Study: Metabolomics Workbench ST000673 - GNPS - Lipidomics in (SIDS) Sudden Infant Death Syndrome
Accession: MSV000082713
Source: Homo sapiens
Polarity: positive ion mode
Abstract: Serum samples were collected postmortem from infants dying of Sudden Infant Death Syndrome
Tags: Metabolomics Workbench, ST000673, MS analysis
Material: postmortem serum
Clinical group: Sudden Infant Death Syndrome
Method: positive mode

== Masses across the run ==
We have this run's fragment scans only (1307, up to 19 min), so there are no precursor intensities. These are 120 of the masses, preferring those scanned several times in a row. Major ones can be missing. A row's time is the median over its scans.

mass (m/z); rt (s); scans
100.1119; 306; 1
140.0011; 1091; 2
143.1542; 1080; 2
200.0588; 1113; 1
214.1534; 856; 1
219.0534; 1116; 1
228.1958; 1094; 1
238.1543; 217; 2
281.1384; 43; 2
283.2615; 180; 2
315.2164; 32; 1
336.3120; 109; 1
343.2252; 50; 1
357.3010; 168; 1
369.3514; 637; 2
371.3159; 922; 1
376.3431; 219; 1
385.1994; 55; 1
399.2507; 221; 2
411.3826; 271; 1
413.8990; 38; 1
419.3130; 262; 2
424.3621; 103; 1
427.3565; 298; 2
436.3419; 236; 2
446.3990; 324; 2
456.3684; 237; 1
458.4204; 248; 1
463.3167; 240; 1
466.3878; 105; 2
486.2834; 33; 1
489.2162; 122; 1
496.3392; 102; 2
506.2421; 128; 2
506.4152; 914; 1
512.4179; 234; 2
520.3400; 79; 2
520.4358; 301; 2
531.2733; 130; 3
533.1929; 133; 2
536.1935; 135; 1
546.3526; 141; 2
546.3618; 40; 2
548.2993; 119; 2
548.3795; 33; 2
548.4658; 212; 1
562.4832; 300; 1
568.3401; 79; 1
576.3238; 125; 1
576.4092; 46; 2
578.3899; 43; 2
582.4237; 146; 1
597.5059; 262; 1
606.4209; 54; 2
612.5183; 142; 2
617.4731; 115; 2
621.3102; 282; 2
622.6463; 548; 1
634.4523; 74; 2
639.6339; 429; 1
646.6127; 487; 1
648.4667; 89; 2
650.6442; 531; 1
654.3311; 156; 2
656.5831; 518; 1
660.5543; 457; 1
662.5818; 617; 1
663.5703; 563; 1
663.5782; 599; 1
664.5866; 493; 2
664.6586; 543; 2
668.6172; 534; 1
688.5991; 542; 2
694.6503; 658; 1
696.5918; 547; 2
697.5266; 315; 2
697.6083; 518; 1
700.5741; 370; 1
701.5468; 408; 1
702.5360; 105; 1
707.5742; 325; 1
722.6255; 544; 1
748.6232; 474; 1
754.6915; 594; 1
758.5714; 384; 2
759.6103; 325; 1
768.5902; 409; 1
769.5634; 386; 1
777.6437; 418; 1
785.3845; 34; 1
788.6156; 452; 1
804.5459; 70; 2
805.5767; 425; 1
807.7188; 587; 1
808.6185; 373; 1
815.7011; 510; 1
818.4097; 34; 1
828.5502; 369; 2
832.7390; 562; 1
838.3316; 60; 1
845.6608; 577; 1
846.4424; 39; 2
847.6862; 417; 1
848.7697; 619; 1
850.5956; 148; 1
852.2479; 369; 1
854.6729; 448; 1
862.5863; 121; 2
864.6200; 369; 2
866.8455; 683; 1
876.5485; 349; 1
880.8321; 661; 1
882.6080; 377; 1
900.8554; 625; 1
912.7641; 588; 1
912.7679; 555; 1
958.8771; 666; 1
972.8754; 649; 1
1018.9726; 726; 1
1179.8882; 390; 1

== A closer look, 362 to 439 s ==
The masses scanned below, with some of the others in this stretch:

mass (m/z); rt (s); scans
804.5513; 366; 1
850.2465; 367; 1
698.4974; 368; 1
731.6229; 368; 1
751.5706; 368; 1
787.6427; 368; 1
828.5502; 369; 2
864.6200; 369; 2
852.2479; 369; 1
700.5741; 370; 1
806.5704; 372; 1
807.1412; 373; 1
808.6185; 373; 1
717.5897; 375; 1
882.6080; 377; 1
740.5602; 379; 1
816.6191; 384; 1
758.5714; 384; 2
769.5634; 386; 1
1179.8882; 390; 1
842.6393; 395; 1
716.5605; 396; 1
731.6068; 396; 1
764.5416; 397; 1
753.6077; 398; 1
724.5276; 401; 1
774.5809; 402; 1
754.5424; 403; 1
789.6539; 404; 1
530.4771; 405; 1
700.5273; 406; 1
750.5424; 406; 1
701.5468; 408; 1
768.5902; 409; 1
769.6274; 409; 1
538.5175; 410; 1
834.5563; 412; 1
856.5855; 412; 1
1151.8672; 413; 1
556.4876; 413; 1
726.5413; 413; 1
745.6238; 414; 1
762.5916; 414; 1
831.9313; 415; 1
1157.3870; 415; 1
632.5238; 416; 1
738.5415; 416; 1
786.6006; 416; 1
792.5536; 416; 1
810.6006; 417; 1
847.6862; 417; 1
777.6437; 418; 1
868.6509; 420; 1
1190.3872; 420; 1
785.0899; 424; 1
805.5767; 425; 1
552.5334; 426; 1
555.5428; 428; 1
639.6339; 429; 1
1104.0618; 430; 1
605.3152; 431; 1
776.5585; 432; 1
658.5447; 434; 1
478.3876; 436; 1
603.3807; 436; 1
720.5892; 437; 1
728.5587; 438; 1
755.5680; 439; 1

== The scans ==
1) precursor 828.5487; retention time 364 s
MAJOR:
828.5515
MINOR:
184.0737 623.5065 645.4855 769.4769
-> Likely formula C46H80NO8P ([M+Na]+, ion C46H80NNaO8P+). (p = 0.92).
Peak formulas, by exact mass: 769.4769: C43H71NaO8P+ loss of C3H9N; 828.5515: C46H80NNaO8P+ (precursor)

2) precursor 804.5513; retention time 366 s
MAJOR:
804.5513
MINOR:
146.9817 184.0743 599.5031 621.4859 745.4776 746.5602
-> Likely formula C44H80NO8P ([M+Na]+, ion C44H80NNaO8P+). (p = 0.92).
Peak formulas, by exact mass: 146.9817: C2H5NaO4P+; 745.4776: C41H71NaO8P+ loss of C3H9N; 804.5513: C44H80NNaO8P+ (precursor)

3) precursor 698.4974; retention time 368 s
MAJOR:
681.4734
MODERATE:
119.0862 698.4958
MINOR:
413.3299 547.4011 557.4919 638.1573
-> Tentative composition C42H68NO7+. (p = 0.58).
Candidates for C42H64O7 [M+NH4]+, with the chance of each: CCCCCCCCCCCCCCCCCC(=O)OCC(O)C1OC(c2ccc(C)c(C)c2)OC2COC(c3ccc(C)c(C)c3)OC21, p=0.14; other, p=0.86
Peak formulas, by exact mass: 119.0862: C9H11+; 547.4011: C33H55O6+; 557.4919: C37H65O3+; 681.4734: C42H65O7+ loss of NH3; 698.4958: C42H68NO7+ (precursor)

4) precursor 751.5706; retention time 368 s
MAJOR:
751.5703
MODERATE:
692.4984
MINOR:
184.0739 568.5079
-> [M+Na]+ of SM 36:2;O2, C41H81N2O6P. (p = 0.97).
Peak formulas, by exact mass: 692.4984: C38H72NNaO6P+ loss of C3H9N; 751.5703: C41H81N2NaO6P+ (precursor)

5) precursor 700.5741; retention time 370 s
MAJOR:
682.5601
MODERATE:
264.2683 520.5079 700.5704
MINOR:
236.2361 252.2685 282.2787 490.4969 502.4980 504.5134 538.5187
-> The fragments point to hexosylceramide: HexCer 18:1;O2/16:0, C40H77NO8, [M+H]+. Double-bond positions are not determined.
Peak formulas, by exact mass: 264.2683: C18H34N+; 282.2787: C18H36NO+; 502.4980: C34H64NO+; 520.5079: C34H66NO2+; 538.5187: C34H68NO3+; 682.5601: C40H76NO7+ loss of H2O; 700.5704: C40H78NO8+ (precursor)

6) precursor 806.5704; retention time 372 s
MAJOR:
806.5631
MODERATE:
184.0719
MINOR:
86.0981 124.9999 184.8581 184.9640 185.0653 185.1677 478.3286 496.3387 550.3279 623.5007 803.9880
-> Comes out with scan 1, and the two masses fit one molecule, C46H80NO8P, as [M+Na]+ there and [M+H]+ here. phosphatidylcholine; PC 38:6; C46H80NO8P; [M+H]+.
Peak formulas, by exact mass: 124.9999: C2H6O4P+; 496.3387: C24H51NO7P+; 806.5631: C46H81NO8P+ (precursor)

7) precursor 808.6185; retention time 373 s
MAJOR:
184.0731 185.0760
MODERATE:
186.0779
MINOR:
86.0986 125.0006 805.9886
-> Tentative composition C47H87NO7P+. This scan alone may not settle the call. (p = 0.83).
Peak formulas, by exact mass: 125.0006: C2H6O4P+; 184.0731: C5H15NO4P+

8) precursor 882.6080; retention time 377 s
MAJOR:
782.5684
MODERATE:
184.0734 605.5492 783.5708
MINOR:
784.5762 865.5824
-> Formula only (level 4): ion C45H89NO13P+; adduct uncertain.
Peak formulas, by exact mass: 184.0734: C5H15NO4P+; 605.5492: C39H73O4+; 782.5684: C44H81NO8P+; 865.5824: C45H86O13P+ loss of NH3

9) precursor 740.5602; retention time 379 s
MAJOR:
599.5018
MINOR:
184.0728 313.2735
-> Tentative composition C42H79NO7P+. This scan alone may not settle the call. (p = 0.85).
Peak formulas, by exact mass: 184.0728: C5H15NO4P+; 313.2735: C19H37O3+; 599.5018: C39H67O4+

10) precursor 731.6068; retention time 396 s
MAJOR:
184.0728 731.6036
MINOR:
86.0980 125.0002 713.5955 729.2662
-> [M+H]+ of SM 36:1;O2, C41H83N2O6P (rule-based lipid annotation). Only the total of carbons and double bonds is known.
Peak formulas, by exact mass: 125.0002: C2H6O4P+; 184.0728: C5H15NO4P+; 713.5955: C41H82N2O5P+ loss of H2O; 731.6036: C41H84N2O6P+ (precursor)

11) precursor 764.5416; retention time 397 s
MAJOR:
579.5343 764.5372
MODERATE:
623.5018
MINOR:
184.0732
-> Level 3: PS 34:0 | C40H78NO10P | [M+H]+. Sum composition; the individual chains are not resolved.
Peak formulas, by exact mass: 579.5343: C37H71O4+; 623.5018: C34H72O7P+; 764.5372: C40H79NO10P+ (precursor)

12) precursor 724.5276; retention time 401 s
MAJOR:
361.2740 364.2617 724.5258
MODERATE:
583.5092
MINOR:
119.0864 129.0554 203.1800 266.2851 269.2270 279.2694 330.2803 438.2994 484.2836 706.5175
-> Tentatively the lipid PE O-36:5 (C41H74NO7P, [M+H]+). (p = 0.59).
Peak formulas, by exact mass: 203.1800: C15H23+; 266.2851: C18H36N+; 269.2270: C20H29+; 279.2694: C19H35O+; 361.2740: C23H37O3+; 438.2994: C21H45NO6P+; 484.2836: C25H43NO6P+; 583.5092: C39H67O3+; 706.5175: C41H73NO6P+ loss of H2O; 724.5258: C41H75NO7P+ (precursor)

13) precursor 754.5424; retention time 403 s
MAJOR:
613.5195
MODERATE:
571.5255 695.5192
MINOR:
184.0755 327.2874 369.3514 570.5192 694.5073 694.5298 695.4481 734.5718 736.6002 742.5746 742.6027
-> The ion is C42H77NO8P+. (p = 0.99). Class: Glycerophospholipids.
Peak formulas, by exact mass: 184.0755: C12H10NO+; 613.5195: C40H69O4+

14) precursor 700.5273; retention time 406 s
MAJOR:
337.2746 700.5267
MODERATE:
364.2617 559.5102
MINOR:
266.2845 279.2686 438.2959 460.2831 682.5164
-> Tentatively the lipid PE O-34:3 (C39H74NO7P, [M+H]+). (p = 0.58).
Peak formulas, by exact mass: 279.2686: C19H35O+; 337.2746: C21H37O3+; 460.2831: C23H43NO6P+; 559.5102: C37H67O3+; 700.5267: C39H75NO7P+ (precursor)

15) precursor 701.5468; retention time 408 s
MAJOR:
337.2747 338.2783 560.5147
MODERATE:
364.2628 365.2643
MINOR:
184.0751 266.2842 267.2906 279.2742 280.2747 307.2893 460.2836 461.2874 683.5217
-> Tentative composition C40H78O7P+. This ion alone may not settle the call. (p = 0.72).
Peak formulas, by exact mass: 337.2747: C21H37O3+; 364.2628: C22H36O4+•; 560.5147: C37H68O3+•

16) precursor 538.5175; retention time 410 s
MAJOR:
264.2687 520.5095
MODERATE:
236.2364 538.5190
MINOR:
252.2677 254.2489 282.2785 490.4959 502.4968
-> ceramide; Cer 34:1;O2; C34H67NO3; [M+H]+. Only the total of carbons and double bonds is known.
Peak formulas, by exact mass: 236.2364: C16H30N+; 252.2677: C17H34N+; 264.2687: C18H34N+; 282.2785: C18H36NO+; 502.4968: C34H64NO+ loss of 2 H2O; 520.5095: C34H66NO2+ loss of H2O; 538.5190: C34H68NO3+ (precursor)

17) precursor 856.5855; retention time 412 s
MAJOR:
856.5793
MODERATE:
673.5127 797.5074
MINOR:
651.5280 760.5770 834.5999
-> Likely formula C48H84NO8P ([M+Na]+, ion C48H84NNaO8P+). (p = 0.88).
Peak formulas, by exact mass: 797.5074: C45H75NaO8P+ loss of C3H9N; 856.5793: C48H84NNaO8P+ (precursor)

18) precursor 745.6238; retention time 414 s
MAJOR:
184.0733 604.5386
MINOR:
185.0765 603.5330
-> Lipid: SM 37:1;O2 (C42H85N2O6P, [M+H]+). Only the total of carbons and double bonds is known.
Peak formulas, by exact mass: 184.0733: C5H15NO4P+

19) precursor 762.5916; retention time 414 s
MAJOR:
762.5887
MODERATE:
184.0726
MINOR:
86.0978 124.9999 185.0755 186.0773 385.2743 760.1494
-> Probably PC 34:1, C42H82NO8P, as [M+H]+. The selected precursor is its M+2 isotope peak. (p = 0.71)

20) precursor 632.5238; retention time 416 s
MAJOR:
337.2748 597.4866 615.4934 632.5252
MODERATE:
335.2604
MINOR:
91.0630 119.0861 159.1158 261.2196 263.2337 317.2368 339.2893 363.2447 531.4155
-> The ion is C39H70NO5+. (p = 1.00).
Peak formulas, by exact mass: 335.2604: C24H33N+•; 337.2748: C21H37O3+; 339.2893: C21H39O3+; 597.4866: C39H65O4+ loss of H2O + NH3; 632.5252: C39H70NO5+ (precursor)

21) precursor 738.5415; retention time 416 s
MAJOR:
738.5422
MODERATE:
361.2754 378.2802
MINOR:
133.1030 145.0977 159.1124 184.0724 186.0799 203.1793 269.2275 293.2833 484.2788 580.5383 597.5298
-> The ion is C42H77NO7P+. (p = 1.00).
Peak formulas, by exact mass: 184.0724: C5H15NO4P+; 203.1793: C15H23+; 293.2833: C20H37O+; 361.2754: C23H37O3+; 378.2802: C26H36NO+; 738.5422: C42H77NO7P+ (precursor)

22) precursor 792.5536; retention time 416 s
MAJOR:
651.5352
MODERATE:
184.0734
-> The ion is C45H79NO8P+. (p = 0.99). Class: Glycerophospholipids.
Peak formulas, by exact mass: 184.0734: C5H15NO4P+; 651.5352: C43H71O4+

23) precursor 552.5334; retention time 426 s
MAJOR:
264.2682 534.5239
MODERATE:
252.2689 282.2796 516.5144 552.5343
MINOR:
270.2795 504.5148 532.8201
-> Fragments are those of a ceramide. Mass fits Cer 18:1;O2/17:0, C35H69NO3, as [M+H]+. Double-bond positions are not determined.
Peak formulas, by exact mass: 252.2689: C17H34N+; 264.2682: C18H34N+; 270.2795: C17H36NO+; 282.2796: C18H36NO+; 504.5148: C34H66NO+ loss of CH4O2; 516.5144: C35H66NO+ loss of 2 H2O; 534.5239: C35H68NO2+ loss of H2O; 552.5343: C35H70NO3+ (precursor)

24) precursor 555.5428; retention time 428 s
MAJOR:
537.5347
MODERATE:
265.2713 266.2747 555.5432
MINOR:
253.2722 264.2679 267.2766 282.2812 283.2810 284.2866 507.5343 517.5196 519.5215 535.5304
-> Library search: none. Formula candidates: C34H71N2O3+ 0.80. Top candidate: [M+H]+ of C34H70N2O3. Under C34H71N2O3+: assigned product ions: 537.5347 C34H69N2O2+, 264.2679 C18H34N+. Precursor loses H2O to 537.5347.

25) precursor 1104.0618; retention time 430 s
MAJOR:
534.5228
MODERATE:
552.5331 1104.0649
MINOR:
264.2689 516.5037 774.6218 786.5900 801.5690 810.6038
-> Appears at about the same time as scan 23, and together they fit one molecule, C35H69NO3, as [M+H]+ there and [2M+H]+ here. The ion is then C70H139N2O6+.

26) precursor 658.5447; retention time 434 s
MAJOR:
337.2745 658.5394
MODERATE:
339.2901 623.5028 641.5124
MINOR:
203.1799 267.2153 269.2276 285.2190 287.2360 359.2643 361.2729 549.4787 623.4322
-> Tentative composition C41H72NO5+.
Peak formulas, by exact mass: 203.1799: C15H23+; 269.2276: C20H29+; 287.2360: C20H31O+; 337.2745: C21H37O3+; 339.2901: C21H39O3+; 361.2729: C23H37O3+; 623.5028: C41H67O4+ loss of H2O + NH3; 641.5124: C41H69O5+ loss of NH3; 658.5394: C41H72NO5+ (precursor)

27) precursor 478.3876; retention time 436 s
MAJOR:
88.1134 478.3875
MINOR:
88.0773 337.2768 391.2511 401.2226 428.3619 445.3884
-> Tentative composition C29H52NO4+. This scan alone may not settle the call.

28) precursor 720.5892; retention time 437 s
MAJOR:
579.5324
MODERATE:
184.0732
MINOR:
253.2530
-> Tentatively the lipid PC O-32:0 (C40H83NO7P, [M]+). (p = 0.53).
Peak formulas, by exact mass: 184.0732: C5H15NO4P+; 579.5324: C37H71O4+

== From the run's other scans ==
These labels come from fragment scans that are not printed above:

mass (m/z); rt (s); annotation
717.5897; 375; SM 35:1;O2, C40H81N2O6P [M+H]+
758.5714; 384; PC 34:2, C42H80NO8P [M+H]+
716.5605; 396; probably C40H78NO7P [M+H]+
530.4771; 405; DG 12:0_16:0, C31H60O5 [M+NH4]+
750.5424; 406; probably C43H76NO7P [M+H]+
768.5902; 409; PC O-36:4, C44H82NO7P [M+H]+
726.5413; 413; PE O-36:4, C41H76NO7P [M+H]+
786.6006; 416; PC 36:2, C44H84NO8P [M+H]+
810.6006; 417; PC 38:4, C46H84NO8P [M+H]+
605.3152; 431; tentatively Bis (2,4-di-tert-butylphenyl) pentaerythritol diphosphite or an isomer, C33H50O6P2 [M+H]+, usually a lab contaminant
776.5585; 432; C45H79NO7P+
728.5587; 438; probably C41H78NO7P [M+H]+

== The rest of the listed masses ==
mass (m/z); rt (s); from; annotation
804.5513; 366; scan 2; probably C44H80NO8P [M+Na]+
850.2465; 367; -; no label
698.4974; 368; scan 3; tentatively C42H68NO7+
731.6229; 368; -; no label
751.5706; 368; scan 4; SM 36:2;O2, C41H81N2O6P [M+Na]+
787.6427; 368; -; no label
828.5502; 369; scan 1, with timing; probably [M+Na]+ of the molecule that gives 806.5704 (PC 38:6)
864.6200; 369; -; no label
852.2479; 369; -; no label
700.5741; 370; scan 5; HexCer 18:1;O2/16:0, C40H77NO8 [M+H]+
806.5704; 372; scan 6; PC 38:6, C46H80NO8P [M+H]+
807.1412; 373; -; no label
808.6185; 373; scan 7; tentatively C47H87NO7P+
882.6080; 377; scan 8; C45H89NO13P+
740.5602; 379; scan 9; tentatively C42H79NO7P+
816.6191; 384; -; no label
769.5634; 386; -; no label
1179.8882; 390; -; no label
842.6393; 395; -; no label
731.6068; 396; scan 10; SM 36:1;O2, C41H83N2O6P [M+H]+
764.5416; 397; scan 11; PS 34:0, C40H78NO10P [M+H]+
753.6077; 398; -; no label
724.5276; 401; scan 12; tentatively PE O-36:5, C41H74NO7P [M+H]+
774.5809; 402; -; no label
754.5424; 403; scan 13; C42H77NO8P+
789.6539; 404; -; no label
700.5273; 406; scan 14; tentatively PE O-34:3, C39H74NO7P [M+H]+
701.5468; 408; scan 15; tentatively C40H78O7P+
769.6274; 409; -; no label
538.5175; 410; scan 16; Cer 34:1;O2, C34H67NO3 [M+H]+
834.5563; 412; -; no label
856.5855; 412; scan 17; probably C48H84NO8P [M+Na]+
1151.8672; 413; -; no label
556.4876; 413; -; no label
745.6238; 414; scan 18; SM 37:1;O2, C42H85N2O6P [M+H]+
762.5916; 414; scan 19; perhaps an isotope peak of C42H83NO8P+
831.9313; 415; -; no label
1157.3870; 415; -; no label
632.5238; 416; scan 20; C39H70NO5+
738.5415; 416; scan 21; C42H77NO7P+
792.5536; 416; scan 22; C45H79NO8P+
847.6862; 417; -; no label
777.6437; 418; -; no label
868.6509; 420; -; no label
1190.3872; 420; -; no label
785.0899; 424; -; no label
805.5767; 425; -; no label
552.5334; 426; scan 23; Cer 18:1;O2/17:0, C35H69NO3 [M+H]+
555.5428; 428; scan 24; no label
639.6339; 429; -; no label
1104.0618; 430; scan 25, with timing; probably [2M+H]+ of the molecule that gives 552.5334 (Cer 18:1;O2/17:0)
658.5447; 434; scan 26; tentatively C41H72NO5+
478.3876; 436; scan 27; tentatively C29H52NO4+
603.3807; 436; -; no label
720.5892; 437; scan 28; tentatively PC O-32:0, C40H83NO7P [M]+
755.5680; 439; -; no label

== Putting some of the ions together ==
- At 372 s, 2 masses probably come from one molecule, PC 38:6 (C46H80NO8P): 806.5704 [M+H]+ and 828.5502 [M+Na]+.
- At 426 s, 2 masses probably come from one molecule, Cer 18:1;O2/17:0 (C35H69NO3): 552.5334 [M+H]+ and 1104.0618 [2M+H]+.